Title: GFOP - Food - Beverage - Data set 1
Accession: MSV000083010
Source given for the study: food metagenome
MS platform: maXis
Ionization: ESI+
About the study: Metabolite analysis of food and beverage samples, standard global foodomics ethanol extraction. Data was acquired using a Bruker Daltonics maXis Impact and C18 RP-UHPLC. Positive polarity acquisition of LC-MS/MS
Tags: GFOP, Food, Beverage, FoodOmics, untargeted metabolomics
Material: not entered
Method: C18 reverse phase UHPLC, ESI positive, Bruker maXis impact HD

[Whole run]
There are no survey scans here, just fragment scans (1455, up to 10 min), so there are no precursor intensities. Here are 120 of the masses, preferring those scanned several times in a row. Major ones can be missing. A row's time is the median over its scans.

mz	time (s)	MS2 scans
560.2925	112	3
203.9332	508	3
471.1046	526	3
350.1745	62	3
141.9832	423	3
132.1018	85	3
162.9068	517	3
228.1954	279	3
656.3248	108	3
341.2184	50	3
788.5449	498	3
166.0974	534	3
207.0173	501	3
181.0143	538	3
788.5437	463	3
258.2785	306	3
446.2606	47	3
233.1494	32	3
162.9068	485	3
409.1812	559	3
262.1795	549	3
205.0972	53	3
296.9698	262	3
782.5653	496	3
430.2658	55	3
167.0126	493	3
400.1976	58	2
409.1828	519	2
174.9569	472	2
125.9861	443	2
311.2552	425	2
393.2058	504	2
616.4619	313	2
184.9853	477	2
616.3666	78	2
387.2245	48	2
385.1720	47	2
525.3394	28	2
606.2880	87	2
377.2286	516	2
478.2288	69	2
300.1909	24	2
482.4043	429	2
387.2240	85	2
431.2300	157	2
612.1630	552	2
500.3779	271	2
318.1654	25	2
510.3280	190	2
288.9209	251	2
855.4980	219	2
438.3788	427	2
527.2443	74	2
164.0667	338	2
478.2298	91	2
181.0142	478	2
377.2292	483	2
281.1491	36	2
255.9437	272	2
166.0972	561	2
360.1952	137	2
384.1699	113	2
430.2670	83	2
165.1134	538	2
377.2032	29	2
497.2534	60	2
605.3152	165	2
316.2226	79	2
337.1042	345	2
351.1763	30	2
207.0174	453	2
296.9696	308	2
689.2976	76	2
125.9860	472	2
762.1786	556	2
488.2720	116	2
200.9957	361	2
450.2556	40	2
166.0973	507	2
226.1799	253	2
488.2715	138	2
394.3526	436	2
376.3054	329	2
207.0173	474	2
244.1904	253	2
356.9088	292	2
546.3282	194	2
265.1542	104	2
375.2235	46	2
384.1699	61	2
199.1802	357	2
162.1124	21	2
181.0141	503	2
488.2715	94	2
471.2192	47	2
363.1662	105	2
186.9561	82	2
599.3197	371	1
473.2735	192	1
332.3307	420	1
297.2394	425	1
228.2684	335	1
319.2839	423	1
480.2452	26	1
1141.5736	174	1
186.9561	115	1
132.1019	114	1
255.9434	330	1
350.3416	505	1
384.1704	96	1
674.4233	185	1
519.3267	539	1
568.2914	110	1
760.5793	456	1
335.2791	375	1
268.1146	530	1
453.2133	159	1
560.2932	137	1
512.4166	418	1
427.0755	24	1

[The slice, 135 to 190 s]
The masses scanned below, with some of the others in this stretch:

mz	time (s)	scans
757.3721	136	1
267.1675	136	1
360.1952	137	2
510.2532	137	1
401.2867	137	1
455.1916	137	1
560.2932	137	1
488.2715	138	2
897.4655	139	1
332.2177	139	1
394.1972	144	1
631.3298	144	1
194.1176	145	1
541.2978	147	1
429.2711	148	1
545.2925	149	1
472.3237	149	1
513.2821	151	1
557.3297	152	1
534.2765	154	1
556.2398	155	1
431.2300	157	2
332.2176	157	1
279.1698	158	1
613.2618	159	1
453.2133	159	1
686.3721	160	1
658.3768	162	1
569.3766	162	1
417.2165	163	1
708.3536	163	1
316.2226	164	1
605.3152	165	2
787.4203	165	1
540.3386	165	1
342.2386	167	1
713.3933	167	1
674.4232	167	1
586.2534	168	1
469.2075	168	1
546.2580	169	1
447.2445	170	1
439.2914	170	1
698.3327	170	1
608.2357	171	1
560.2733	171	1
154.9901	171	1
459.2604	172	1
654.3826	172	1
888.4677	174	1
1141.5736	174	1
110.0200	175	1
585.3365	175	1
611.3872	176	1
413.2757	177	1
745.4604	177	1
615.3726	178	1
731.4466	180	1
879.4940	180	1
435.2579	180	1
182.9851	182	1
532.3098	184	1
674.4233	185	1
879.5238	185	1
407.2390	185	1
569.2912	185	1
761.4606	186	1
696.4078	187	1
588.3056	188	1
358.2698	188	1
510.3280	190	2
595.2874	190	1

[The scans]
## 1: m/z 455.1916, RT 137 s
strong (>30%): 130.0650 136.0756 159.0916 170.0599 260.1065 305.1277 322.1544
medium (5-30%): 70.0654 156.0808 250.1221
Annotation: [M+H]+ of C23H26N4O6; a weak lead is NC(Cc1c[nH]c2ccccc12)C(=O)NC(Cc1ccc(O)cc1)C(=O)NC(CO)C(=O)O or something close to it. Class: Polypeptides.
Peak assignments:
322.1544 = C19H20N3O2+
305.1277 = C19H17N2O2+
260.1065 = C18H14NO+
250.1221 = C17H16NO+
170.0599 = C11H8NO+
159.0916 = C10H11N2+
156.0808 = C11H10N+
136.0756 = C8H10NO+
130.0650 = C9H8N+
70.0654 = C4H8N+

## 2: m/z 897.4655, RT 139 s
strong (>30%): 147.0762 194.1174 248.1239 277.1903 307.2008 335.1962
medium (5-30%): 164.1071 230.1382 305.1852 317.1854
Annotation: By mass alone: 164.1071 C10H14NO+, 147.0762 C5H11N2O3+. No formula scored well. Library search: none.

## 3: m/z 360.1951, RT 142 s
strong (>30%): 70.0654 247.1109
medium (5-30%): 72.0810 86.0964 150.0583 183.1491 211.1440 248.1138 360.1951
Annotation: [M+H]+ of C16H29N3O4S; a weak lead is Ile-Pro-Met, CCC(C)C(N)C(=O)N1CCCC1C(=O)NC(CCSC)C(=O)O or something close to it.
Peak assignments:
360.1951 = C16H30N3O4S+ (precursor)
247.1109 = C10H19N2O3S+
211.1440 = C11H19N2O2+
183.1491 = C10H19N2O+
150.0583 = C5H12NO2S+
86.0964 = C5H12N+
72.0810 = C4H10N+
70.0654 = C4H8N+

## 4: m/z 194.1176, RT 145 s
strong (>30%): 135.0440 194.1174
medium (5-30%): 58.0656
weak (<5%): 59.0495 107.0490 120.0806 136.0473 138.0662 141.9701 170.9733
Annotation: Tentatively (4-carboxyphenyl)methyl-trimethylazanium, C[N+](C)(C)Cc1ccc(C(=O)O)cc1 (C11H16NO2, [M]+).
Peak assignments:
194.1174 = C11H16NO2+ (precursor)
135.0440 = C8H7O2+ loss of C3H9N
58.0656 = C3H8N+
Possible structures for C11H16NO2 [M]+ (probability):
57% (4-carboxyphenyl)methyl-trimethylazanium, C[N+](C)(C)Cc1ccc(C(=O)O)cc1
6% (3-carboxyphenyl)methyl-trimethylazanium, C[N+](C)(C)Cc1cccc(C(=O)O)c1
37% something else

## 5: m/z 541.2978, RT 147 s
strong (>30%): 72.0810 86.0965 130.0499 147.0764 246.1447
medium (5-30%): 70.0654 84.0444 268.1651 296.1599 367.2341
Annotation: Ion C24H41N6O8+, likely [M+H]+ of C24H40N6O8; structure open.
Peak assignments:
296.1599 = C14H22N3O4+
268.1651 = C13H22N3O3+
246.1447 = C10H20N3O4+
147.0764 = C5H11N2O3+
130.0499 = C5H8NO3+
86.0965 = C5H12N+
84.0444 = C4H6NO+
72.0810 = C4H10N+
70.0654 = C4H8N+

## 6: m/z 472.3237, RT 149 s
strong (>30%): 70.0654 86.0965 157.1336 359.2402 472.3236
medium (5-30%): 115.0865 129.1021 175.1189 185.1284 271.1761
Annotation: Ion C21H42N7O5+, likely [M+H]+ of C21H41N7O5; structure open. Class: Polypeptides.
Peak assignments:
472.3236 = C21H42N7O5+ (precursor)
359.2402 = C15H31N6O4+
271.1761 = C12H23N4O3+
185.1284 = C9H17N2O2+
175.1189 = C6H15N4O2+
157.1336 = C8H17N2O+
129.1021 = C6H13N2O+
115.0865 = C5H11N2O+
86.0965 = C5H12N+
70.0654 = C4H8N+

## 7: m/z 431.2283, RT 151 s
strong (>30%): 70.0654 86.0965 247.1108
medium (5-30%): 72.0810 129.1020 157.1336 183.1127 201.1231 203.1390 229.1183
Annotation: By mass alone: 157.1336 C8H17N2O+, 129.1020 C6H13N2O+, 86.0965 C5H12N+, 72.0810 C4H10N+, 70.0654 C4H8N+. Ranked ion formulas (unconfirmed): C22H31N4O5+, score 0.17; C19H33N6NaO2P+, score 0.12. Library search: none.

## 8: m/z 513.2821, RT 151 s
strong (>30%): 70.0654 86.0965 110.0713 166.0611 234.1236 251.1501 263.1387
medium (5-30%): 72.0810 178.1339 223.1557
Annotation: [M+H]+ of C26H36N6O5; a weak lead is Angiotensin I/II (5-8), CCC(C)C(N)C(=O)NC(Cc1cnc[nH]1)C(=O)N1CCCC1C(=O)NC(Cc1ccccc1)C(=O)O or something close to it. Class: Polypeptides.
Peak assignments:
263.1387 = C14H19N2O3+
251.1501 = C12H19N4O2+
234.1236 = C12H16N3O2+
223.1557 = C11H19N4O+
178.1339 = C10H16N3+
166.0611 = C7H8N3O2+
110.0713 = C5H8N3+
86.0965 = C5H12N+
72.0810 = C4H10N+
70.0654 = C4H8N+

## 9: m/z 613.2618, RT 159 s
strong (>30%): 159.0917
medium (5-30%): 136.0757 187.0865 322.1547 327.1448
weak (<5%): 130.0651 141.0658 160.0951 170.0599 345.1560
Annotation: By mass alone: 159.0917 C10H11N2+, 136.0757 C8H10NO+. No formula scored well. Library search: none.

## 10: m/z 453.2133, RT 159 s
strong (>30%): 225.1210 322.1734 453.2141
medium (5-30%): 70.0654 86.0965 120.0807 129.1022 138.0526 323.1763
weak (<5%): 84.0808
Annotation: [M+Na]+ of C19H34N4O5S; a weak lead is CSCCC(NC(=O)C1CCCN1C(=O)C(CC(C)C)NC(=O)C(C)N)C(=O)O or something close to it. Class: Polypeptides. Another ion of the same compound would help confirm this.
Peak assignments:
453.2141 = C19H34N4NaO5S+ (precursor)
322.1734 = C14H25N3NaO4+
225.1210 = C9H18N2NaO3+
138.0526 = C5H9NNaO2+
129.1022 = C6H13N2O+
120.0807 = C8H10N+
86.0965 = C5H12N+
84.0808 = C5H10N+
70.0654 = C4H8N+

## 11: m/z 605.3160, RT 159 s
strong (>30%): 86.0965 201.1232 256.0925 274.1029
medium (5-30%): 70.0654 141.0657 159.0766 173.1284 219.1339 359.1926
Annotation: [M+H]+ of C25H44N6O11; a weak lead is CCC(C)C(NC(=O)C(CC(=O)O)NC(=O)C(CO)NC(=O)C(C)N)C(=O)NC(CO)C(=O)NC(CC(C)C)C(=O)O or something close to it. Class: Polypeptides.
Peak assignments:
274.1029 = C10H16N3O6+
256.0925 = C10H14N3O5+
219.1339 = C9H19N2O4+
201.1232 = C9H17N2O3+
173.1284 = C8H17N2O2+
159.0766 = C6H11N2O3+
141.0657 = C6H9N2O2+
86.0965 = C5H12N+
70.0654 = C4H8N+
Possible structures for C25H44N6O11 [M+H]+ (probability):
17% CCC(C)C(NC(=O)C(CC(=O)O)NC(=O)C(CO)NC(=O)C(C)N)C(=O)NC(CO)C(=O)NC(CC(C)C)C(=O)O
3% CCC(C)C(NC(=O)C(CO)NC(=O)C(NC(=O)C(CC(=O)O)NC(=O)C(CO)NC(=O)C(C)N)C(C)CC)C(=O)O (in silico)
80% something else

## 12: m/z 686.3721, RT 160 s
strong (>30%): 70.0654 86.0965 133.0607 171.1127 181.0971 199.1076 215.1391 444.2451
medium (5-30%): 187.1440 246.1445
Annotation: By mass alone: 171.1127 C8H15N2O2+, 86.0965 C5H12N+, 70.0654 C4H8N+. No formula scored well. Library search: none.

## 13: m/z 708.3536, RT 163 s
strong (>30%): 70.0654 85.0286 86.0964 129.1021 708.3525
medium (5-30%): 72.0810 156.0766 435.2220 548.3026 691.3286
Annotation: Mass differences fit NH3 to 691.3286. By mass alone: 156.0766 C6H10N3O2+, 129.1021 C6H13N2O+, 86.0964 C5H12N+, 85.0286 C4H5O2+, 72.0810 C4H10N+, 70.0654 C4H8N+. Ranked ion formulas (unconfirmed): C31H54N3O15+, score 0.44. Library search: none.

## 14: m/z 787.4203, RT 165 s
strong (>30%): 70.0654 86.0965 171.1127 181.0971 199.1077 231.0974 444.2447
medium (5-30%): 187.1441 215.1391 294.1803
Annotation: Ion C34H59N8O13+, likely [M+H]+ of C34H58N8O13; structure open.
Peak assignments:
294.1803 = C15H24N3O3+
231.0974 = C9H15N2O5+
215.1391 = C10H19N2O3+
199.1077 = C9H15N2O3+
187.1441 = C9H19N2O2+
181.0971 = C9H13N2O2+
171.1127 = C8H15N2O2+
86.0965 = C5H12N+
70.0654 = C4H8N+

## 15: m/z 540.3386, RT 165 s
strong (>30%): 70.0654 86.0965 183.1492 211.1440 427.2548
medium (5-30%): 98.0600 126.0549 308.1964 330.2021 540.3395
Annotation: [M+H]+ of C26H45N5O7; a weak lead is CCC(C)C(N)C(=O)N1CCCC1C(=O)N1CCCC1C(=O)NC(CC(C)C)C(=O)NC(C(=O)O)C(C)O or something close to it. Class: Polypeptides.
Peak assignments:
540.3395 = C26H46N5O7+ (precursor)
427.2548 = C20H35N4O6+
330.2021 = C15H28N3O5+
308.1964 = C16H26N3O3+
211.1440 = C11H19N2O2+
183.1492 = C10H19N2O+
126.0549 = C6H8NO2+
98.0600 = C5H8NO+
86.0965 = C5H12N+
70.0654 = C4H8N+
Possible structures for C26H45N5O7 [M+H]+ (probability):
28% CCC(C)C(N)C(=O)N1CCCC1C(=O)N1CCCC1C(=O)NC(CC(C)C)C(=O)NC(C(=O)O)C(C)O
3% CCC(C)C(N)C(=O)N1CCCC1C(=O)N1CCCC1C(=O)NC(C(=O)NC(C(=O)O)C(C)O)C(C)CC (in silico)
3% CC(C)CC(N)C(=O)N1CCCC1C(=O)N1CCCC1C(=O)NC(CC(C)C)C(=O)NC(C(=O)O)C(C)O (in silico)
66% something else

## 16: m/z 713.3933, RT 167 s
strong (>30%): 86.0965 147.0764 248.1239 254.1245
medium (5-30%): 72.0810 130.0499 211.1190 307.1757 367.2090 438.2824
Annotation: By mass alone: 147.0764 C5H11N2O3+, 130.0499 C5H8NO3+, 86.0965 C5H12N+, 72.0810 C4H10N+. No formula scored well. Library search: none.

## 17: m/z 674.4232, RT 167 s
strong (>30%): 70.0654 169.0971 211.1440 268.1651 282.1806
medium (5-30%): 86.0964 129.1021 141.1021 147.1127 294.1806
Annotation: [M+H]+ of C34H55N7O7; a weak lead is CCC(C)C(N)C(=O)N1CCCC1C(=O)NC(C)C(=O)NC(C(=O)NC(Cc1ccccc1)C(=O)NC(CCCCN)C(=O)O)C(C)C or something close to it. Class: Polypeptides.
Peak assignments:
294.1806 = C15H24N3O3+
282.1806 = C14H24N3O3+
268.1651 = C13H22N3O3+
211.1440 = C11H19N2O2+
169.0971 = C8H13N2O2+
147.1127 = C6H15N2O2+
141.1021 = C7H13N2O+
129.1021 = C6H13N2O+
86.0964 = C5H12N+
70.0654 = C4H8N+

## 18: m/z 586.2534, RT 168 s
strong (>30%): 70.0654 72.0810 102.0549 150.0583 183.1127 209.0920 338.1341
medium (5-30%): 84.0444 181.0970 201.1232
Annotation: Tentative composition C25H40N5O9S+.
Peak assignments:
338.1341 = C15H20N3O6+
209.0920 = C10H13N2O3+
201.1232 = C9H17N2O3+
183.1127 = C9H15N2O2+
181.0970 = C9H13N2O2+
150.0583 = C5H12NO2S+
102.0549 = C4H8NO2+
84.0444 = C4H6NO+
72.0810 = C4H10N+
70.0654 = C4H8N+
Possible structures for C25H39N5O9S [M+H]+ (probability):
10% CSCCC(NC(=O)C(NC(=O)C(CCC(=O)O)NC(=O)C1CCCN1C(=O)C1CCC(=O)N1)C(C)C)C(=O)O (in silico)
90% something else

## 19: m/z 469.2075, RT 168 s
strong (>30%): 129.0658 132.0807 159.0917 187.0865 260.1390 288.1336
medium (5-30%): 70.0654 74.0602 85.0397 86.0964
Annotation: [M+H]+ of C24H28N4O6; a weak lead is CC(O)C(N)C(=O)NC(Cc1c[nH]c2ccccc12)C(=O)NC(Cc1ccc(O)cc1)C(=O)O or something close to it.
Peak assignments:
288.1336 = C15H18N3O3+
260.1390 = C14H18N3O2+
187.0865 = C11H11N2O+
159.0917 = C10H11N2+
132.0807 = C9H10N+
129.0658 = C5H9N2O2+
86.0964 = C5H12N+
85.0397 = C3H5N2O+
74.0602 = C3H8NO+
70.0654 = C4H8N+

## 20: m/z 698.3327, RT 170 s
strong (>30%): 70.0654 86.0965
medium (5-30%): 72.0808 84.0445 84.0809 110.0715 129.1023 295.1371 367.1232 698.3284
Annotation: By mass alone: 129.1023 C6H13N2O+, 110.0715 C5H8N3+, 86.0965 C5H12N+, 84.0809 C5H10N+, 84.0445 C4H6NO+, 72.0808 C4H10N+, 70.0654 C4H8N+. No formula scored well. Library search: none.

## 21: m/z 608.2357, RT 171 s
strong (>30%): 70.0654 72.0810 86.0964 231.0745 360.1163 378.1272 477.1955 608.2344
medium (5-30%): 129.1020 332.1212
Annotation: By mass alone: 129.1020 C6H13N2O+, 86.0964 C5H12N+, 72.0810 C4H10N+, 70.0654 C4H8N+. No formula scored well. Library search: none.

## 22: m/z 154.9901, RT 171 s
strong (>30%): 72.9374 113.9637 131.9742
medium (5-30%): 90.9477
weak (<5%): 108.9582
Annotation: Reads as inorganic or metal-containing ion.

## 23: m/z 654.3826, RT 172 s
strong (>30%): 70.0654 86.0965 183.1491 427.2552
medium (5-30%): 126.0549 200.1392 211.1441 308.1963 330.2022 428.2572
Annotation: [M+H]+ of C30H51N7O9; a weak lead is CCC(C)C(NC(=O)C(N)CC(N)=O)C(=O)N1CCCC1C(=O)N1CCCC1C(=O)NC(CC(C)C)C(=O)NC(C(=O)O)C(C)O or something close to it. Class: Polypeptides.
Peak assignments:
427.2552 = C20H35N4O6+
330.2022 = C15H28N3O5+
308.1963 = C16H26N3O3+
211.1441 = C11H19N2O2+
200.1392 = C9H18N3O2+
183.1491 = C10H19N2O+
126.0549 = C6H8NO2+
86.0965 = C5H12N+
70.0654 = C4H8N+

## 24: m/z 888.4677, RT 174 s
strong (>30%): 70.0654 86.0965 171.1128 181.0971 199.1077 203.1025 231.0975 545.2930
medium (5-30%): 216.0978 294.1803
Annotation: Ion C38H66N9O15+, likely [M+H]+ of C38H65N9O15; structure open. Class: Polypeptides.
Peak assignments:
294.1803 = C15H24N3O3+
231.0975 = C9H15N2O5+
216.0978 = C8H14N3O4+
203.1025 = C8H15N2O4+
199.1077 = C9H15N2O3+
181.0971 = C9H13N2O2+
171.1128 = C8H15N2O2+
86.0965 = C5H12N+
70.0654 = C4H8N+

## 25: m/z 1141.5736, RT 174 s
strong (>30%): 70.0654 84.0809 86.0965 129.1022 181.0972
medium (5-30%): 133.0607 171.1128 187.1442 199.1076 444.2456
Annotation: By mass alone: 171.1128 C8H15N2O2+, 129.1022 C6H13N2O+, 86.0965 C5H12N+, 84.0809 C5H10N+, 70.0654 C4H8N+. No formula scored well. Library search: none.

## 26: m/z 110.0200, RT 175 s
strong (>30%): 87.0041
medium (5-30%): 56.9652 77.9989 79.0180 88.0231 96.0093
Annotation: Reads as inorganic or metal-containing ion.

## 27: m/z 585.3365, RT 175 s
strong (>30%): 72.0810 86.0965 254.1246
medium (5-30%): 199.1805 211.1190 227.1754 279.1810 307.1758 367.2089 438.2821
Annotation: By mass alone: 86.0965 C5H12N+, 72.0810 C4H10N+. No formula scored well. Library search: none.

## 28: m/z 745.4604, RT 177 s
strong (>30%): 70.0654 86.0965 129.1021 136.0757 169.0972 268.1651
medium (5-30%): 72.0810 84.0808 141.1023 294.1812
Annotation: By mass alone: 169.0972 C8H13N2O2+, 141.1023 C7H13N2O+, 136.0757 C8H10NO+, 129.1021 C6H13N2O+, 86.0965 C5H12N+, 84.0808 C5H10N+, 72.0810 C4H10N+, 70.0654 C4H8N+. No formula scored well. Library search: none.

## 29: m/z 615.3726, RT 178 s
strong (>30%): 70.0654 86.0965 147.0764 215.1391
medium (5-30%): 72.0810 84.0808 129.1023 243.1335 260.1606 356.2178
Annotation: By mass alone: 147.0764 C5H11N2O3+, 129.1023 C6H13N2O+, 86.0965 C5H12N+, 84.0808 C5H10N+, 72.0810 C4H10N+, 70.0654 C4H8N+. No formula scored well. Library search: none.

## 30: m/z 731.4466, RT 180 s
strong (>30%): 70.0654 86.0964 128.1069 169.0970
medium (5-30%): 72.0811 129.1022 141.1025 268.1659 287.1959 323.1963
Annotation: By mass alone: 169.0970 C8H13N2O2+, 141.1025 C7H13N2O+, 129.1022 C6H13N2O+, 128.1069 C7H14NO+, 86.0964 C5H12N+, 72.0811 C4H10N+, 70.0654 C4H8N+. Ranked ion formulas (unconfirmed): C40H63N2O10+, score 0.11. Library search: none.

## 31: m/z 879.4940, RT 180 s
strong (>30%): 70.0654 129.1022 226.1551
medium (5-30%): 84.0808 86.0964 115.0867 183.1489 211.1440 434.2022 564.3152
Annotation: By mass alone: 129.1022 C6H13N2O+, 115.0867 C5H11N2O+, 86.0964 C5H12N+, 84.0808 C5H10N+, 70.0654 C4H8N+. No formula scored well. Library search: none.

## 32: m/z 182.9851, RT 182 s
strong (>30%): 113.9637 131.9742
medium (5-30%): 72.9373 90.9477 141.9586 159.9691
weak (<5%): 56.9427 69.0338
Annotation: Reads as inorganic or metal-containing ion.

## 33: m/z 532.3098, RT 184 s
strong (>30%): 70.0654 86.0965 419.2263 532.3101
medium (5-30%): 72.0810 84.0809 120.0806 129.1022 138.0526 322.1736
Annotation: Ion C25H43N5NaO6+, likely [M+Na]+ of C25H43N5O6; structure open.
Peak assignments:
532.3101 = C25H43N5NaO6+ (precursor)
419.2263 = C19H32N4NaO5+
322.1736 = C14H25N3NaO4+
138.0526 = C5H9NNaO2+
129.1022 = C6H13N2O+
120.0806 = C8H10N+
86.0965 = C5H12N+
84.0809 = C5H10N+
72.0810 = C4H10N+
70.0654 = C4H8N+

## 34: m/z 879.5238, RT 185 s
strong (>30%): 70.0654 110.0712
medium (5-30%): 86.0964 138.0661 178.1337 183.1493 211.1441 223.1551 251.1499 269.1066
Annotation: By mass alone: 138.0661 C6H8N3O+, 110.0712 C5H8N3+, 86.0964 C5H12N+, 70.0654 C4H8N+. No formula scored well. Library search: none.

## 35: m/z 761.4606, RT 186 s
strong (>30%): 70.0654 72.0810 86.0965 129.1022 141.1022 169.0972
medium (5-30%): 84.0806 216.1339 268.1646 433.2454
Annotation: By mass alone: 169.0972 C8H13N2O2+, 141.1022 C7H13N2O+, 129.1022 C6H13N2O+, 86.0965 C5H12N+, 84.0806 C5H10N+, 72.0810 C4H10N+, 70.0654 C4H8N+. No formula scored well. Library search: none.

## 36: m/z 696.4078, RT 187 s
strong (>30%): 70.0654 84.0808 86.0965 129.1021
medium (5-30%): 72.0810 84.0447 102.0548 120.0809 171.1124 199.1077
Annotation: By mass alone: 129.1021 C6H13N2O+, 120.0809 C8H10N+, 102.0548 C4H8NO2+, 86.0965 C5H12N+, 84.0808 C5H10N+, 84.0447 C4H6NO+, 72.0810 C4H10N+, 70.0654 C4H8N+. No formula scored well. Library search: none.

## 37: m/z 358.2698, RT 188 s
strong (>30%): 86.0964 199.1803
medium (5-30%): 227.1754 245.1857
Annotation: Ion C18H36N3O4+, likely [M+H]+ of C18H35N3O4; structure open.
Peak assignments:
245.1857 = C12H25N2O3+
227.1754 = C12H23N2O2+
199.1803 = C11H23N2O+
86.0964 = C5H12N+
Possible structures for C18H35N3O4 [M+H]+ (probability):
15% Leu-leu-leu, CC(C)CC(N)C(=O)NC(CC(C)C)C(=O)NC(CC(C)C)C(=O)O
4% Ile-Ile-Ile, CCC(C)C(N)C(=O)NC(C(=O)NC(C(=O)O)C(C)CC)C(C)CC
81% something else

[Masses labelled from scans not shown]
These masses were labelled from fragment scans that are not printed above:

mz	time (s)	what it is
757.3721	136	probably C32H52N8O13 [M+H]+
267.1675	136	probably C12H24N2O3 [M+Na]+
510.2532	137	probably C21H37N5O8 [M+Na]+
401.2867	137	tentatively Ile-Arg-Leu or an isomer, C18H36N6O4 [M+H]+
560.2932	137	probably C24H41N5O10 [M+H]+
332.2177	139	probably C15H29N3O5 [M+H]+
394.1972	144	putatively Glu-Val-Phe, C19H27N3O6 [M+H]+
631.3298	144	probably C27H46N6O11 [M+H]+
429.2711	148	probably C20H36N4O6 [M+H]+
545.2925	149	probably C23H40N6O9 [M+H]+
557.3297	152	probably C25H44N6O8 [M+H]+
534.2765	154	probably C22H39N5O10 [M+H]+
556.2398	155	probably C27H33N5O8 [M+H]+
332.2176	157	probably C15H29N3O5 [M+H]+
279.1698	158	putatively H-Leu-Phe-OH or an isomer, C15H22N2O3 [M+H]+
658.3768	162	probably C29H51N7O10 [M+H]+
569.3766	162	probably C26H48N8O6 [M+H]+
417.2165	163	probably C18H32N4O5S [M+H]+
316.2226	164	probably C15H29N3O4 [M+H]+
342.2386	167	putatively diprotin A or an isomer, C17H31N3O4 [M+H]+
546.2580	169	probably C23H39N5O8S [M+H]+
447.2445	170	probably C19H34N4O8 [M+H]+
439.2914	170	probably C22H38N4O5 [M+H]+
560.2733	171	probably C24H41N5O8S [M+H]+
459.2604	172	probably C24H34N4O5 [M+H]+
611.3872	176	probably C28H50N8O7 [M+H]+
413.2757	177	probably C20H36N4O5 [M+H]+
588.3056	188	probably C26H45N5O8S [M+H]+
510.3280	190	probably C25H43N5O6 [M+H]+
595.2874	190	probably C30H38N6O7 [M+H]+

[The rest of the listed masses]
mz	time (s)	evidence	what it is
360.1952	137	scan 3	tentatively Ile-Pro-Met or an isomer, C16H29N3O4S [M+H]+
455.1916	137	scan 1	tentatively NC(Cc1c[nH]c2ccccc12)C(=O)NC(Cc1ccc(O)cc1)C(=O)NC(CO)C(=O)O or an isomer, C23H26N4O6 [M+H]+
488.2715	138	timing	probably [M+H]+ of the molecule that gives 510.2532 (C21H37N5O8)
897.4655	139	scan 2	not assigned
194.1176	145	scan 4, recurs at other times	tentatively (4-carboxyphenyl)methyl-trimethylazanium, C11H16NO2 [M]+, usually a lab contaminant (perhaps background, or a peak's tail)
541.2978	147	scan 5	probably C24H40N6O8 [M+H]+
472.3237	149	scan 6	probably C21H41N7O5 [M+H]+
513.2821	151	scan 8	tentatively Angiotensin I/II (5-8) or an isomer, C26H36N6O5 [M+H]+
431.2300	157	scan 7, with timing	probably [M+H]+ of the molecule that gives 453.2133 (C19H34N4O5S)
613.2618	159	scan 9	not assigned
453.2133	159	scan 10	tentatively CSCCC(NC(=O)C1CCCN1C(=O)C(CC(C)C)NC(=O)C(C)N)C(=O)O or an isomer, C19H34N4O5S [M+Na]+
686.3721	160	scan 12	not assigned
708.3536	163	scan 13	not assigned
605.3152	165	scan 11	tentatively CCC(C)C(NC(=O)C(CC(=O)O)NC(=O)C(CO)NC(=O)C(C)N)C(=O)NC(CO)C(=O)NC(CC(C)C)C(=O)O or an isomer, C25H44N6O11 [M+H]+
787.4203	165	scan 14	probably C34H58N8O13 [M+H]+
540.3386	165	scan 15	tentatively CCC(C)C(N)C(=O)N1CCCC1C(=O)N1CCCC1C(=O)NC(CC(C)C)C(=O)NC(C(=O)O)C(C)O or an isomer, C26H45N5O7 [M+H]+
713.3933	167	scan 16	not assigned
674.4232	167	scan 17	tentatively CCC(C)C(N)C(=O)N1CCCC1C(=O)NC(C)C(=O)NC(C(=O)NC(Cc1ccccc1)C(=O)NC(CCCCN)C(=O)O)C(C)C or an isomer, C34H55N7O7 [M+H]+
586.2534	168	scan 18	tentatively C25H40N5O9S+
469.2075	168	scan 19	tentatively CC(O)C(N)C(=O)NC(Cc1c[nH]c2ccccc12)C(=O)NC(Cc1ccc(O)cc1)C(=O)O or an isomer, C24H28N4O6 [M+H]+
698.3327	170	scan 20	not assigned
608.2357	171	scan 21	not assigned
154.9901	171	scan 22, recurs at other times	probably an inorganic or metal-containing ion (perhaps background, or a peak's tail)
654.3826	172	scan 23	tentatively CCC(C)C(NC(=O)C(N)CC(N)=O)C(=O)N1CCCC1C(=O)N1CCCC1C(=O)NC(CC(C)C)C(=O)NC(C(=O)O)C(C)O or an isomer, C30H51N7O9 [M+H]+
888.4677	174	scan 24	probably C38H65N9O15 [M+H]+
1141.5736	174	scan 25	not assigned
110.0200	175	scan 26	probably an inorganic or metal-containing ion
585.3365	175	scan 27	not assigned
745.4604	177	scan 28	not assigned
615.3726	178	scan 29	not assigned
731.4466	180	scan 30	not assigned
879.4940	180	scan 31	not assigned
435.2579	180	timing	probably [M+Na]+ of the molecule that gives 413.2757 (C20H36N4O5)
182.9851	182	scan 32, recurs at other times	probably an inorganic or metal-containing ion (perhaps background, or a peak's tail)
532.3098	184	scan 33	probably C25H43N5O6 [M+Na]+
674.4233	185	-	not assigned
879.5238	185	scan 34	not assigned
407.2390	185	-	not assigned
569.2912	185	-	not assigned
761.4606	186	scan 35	not assigned
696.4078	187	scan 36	not assigned
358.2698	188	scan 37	probably C18H35N3O4 [M+H]+

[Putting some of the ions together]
- At 137 s, 2 masses probably come from one molecule, C21H37N5O8: 510.2532 [M+Na]+ and 488.2715 [M+H]+.
- At 159 s, 2 masses probably come from one molecule, tentatively CSCCC(NC(=O)C1CCCN1C(=O)C(CC(C)C)NC(=O)C(C)N)C(=O)O or an isomer (C19H34N4O5S): 453.2133 [M+Na]+ and 431.2300 [M+H]+.
- At 177 s, 2 masses probably come from one molecule, C20H36N4O5: 413.2757 [M+H]+ and 435.2579 [M+Na]+.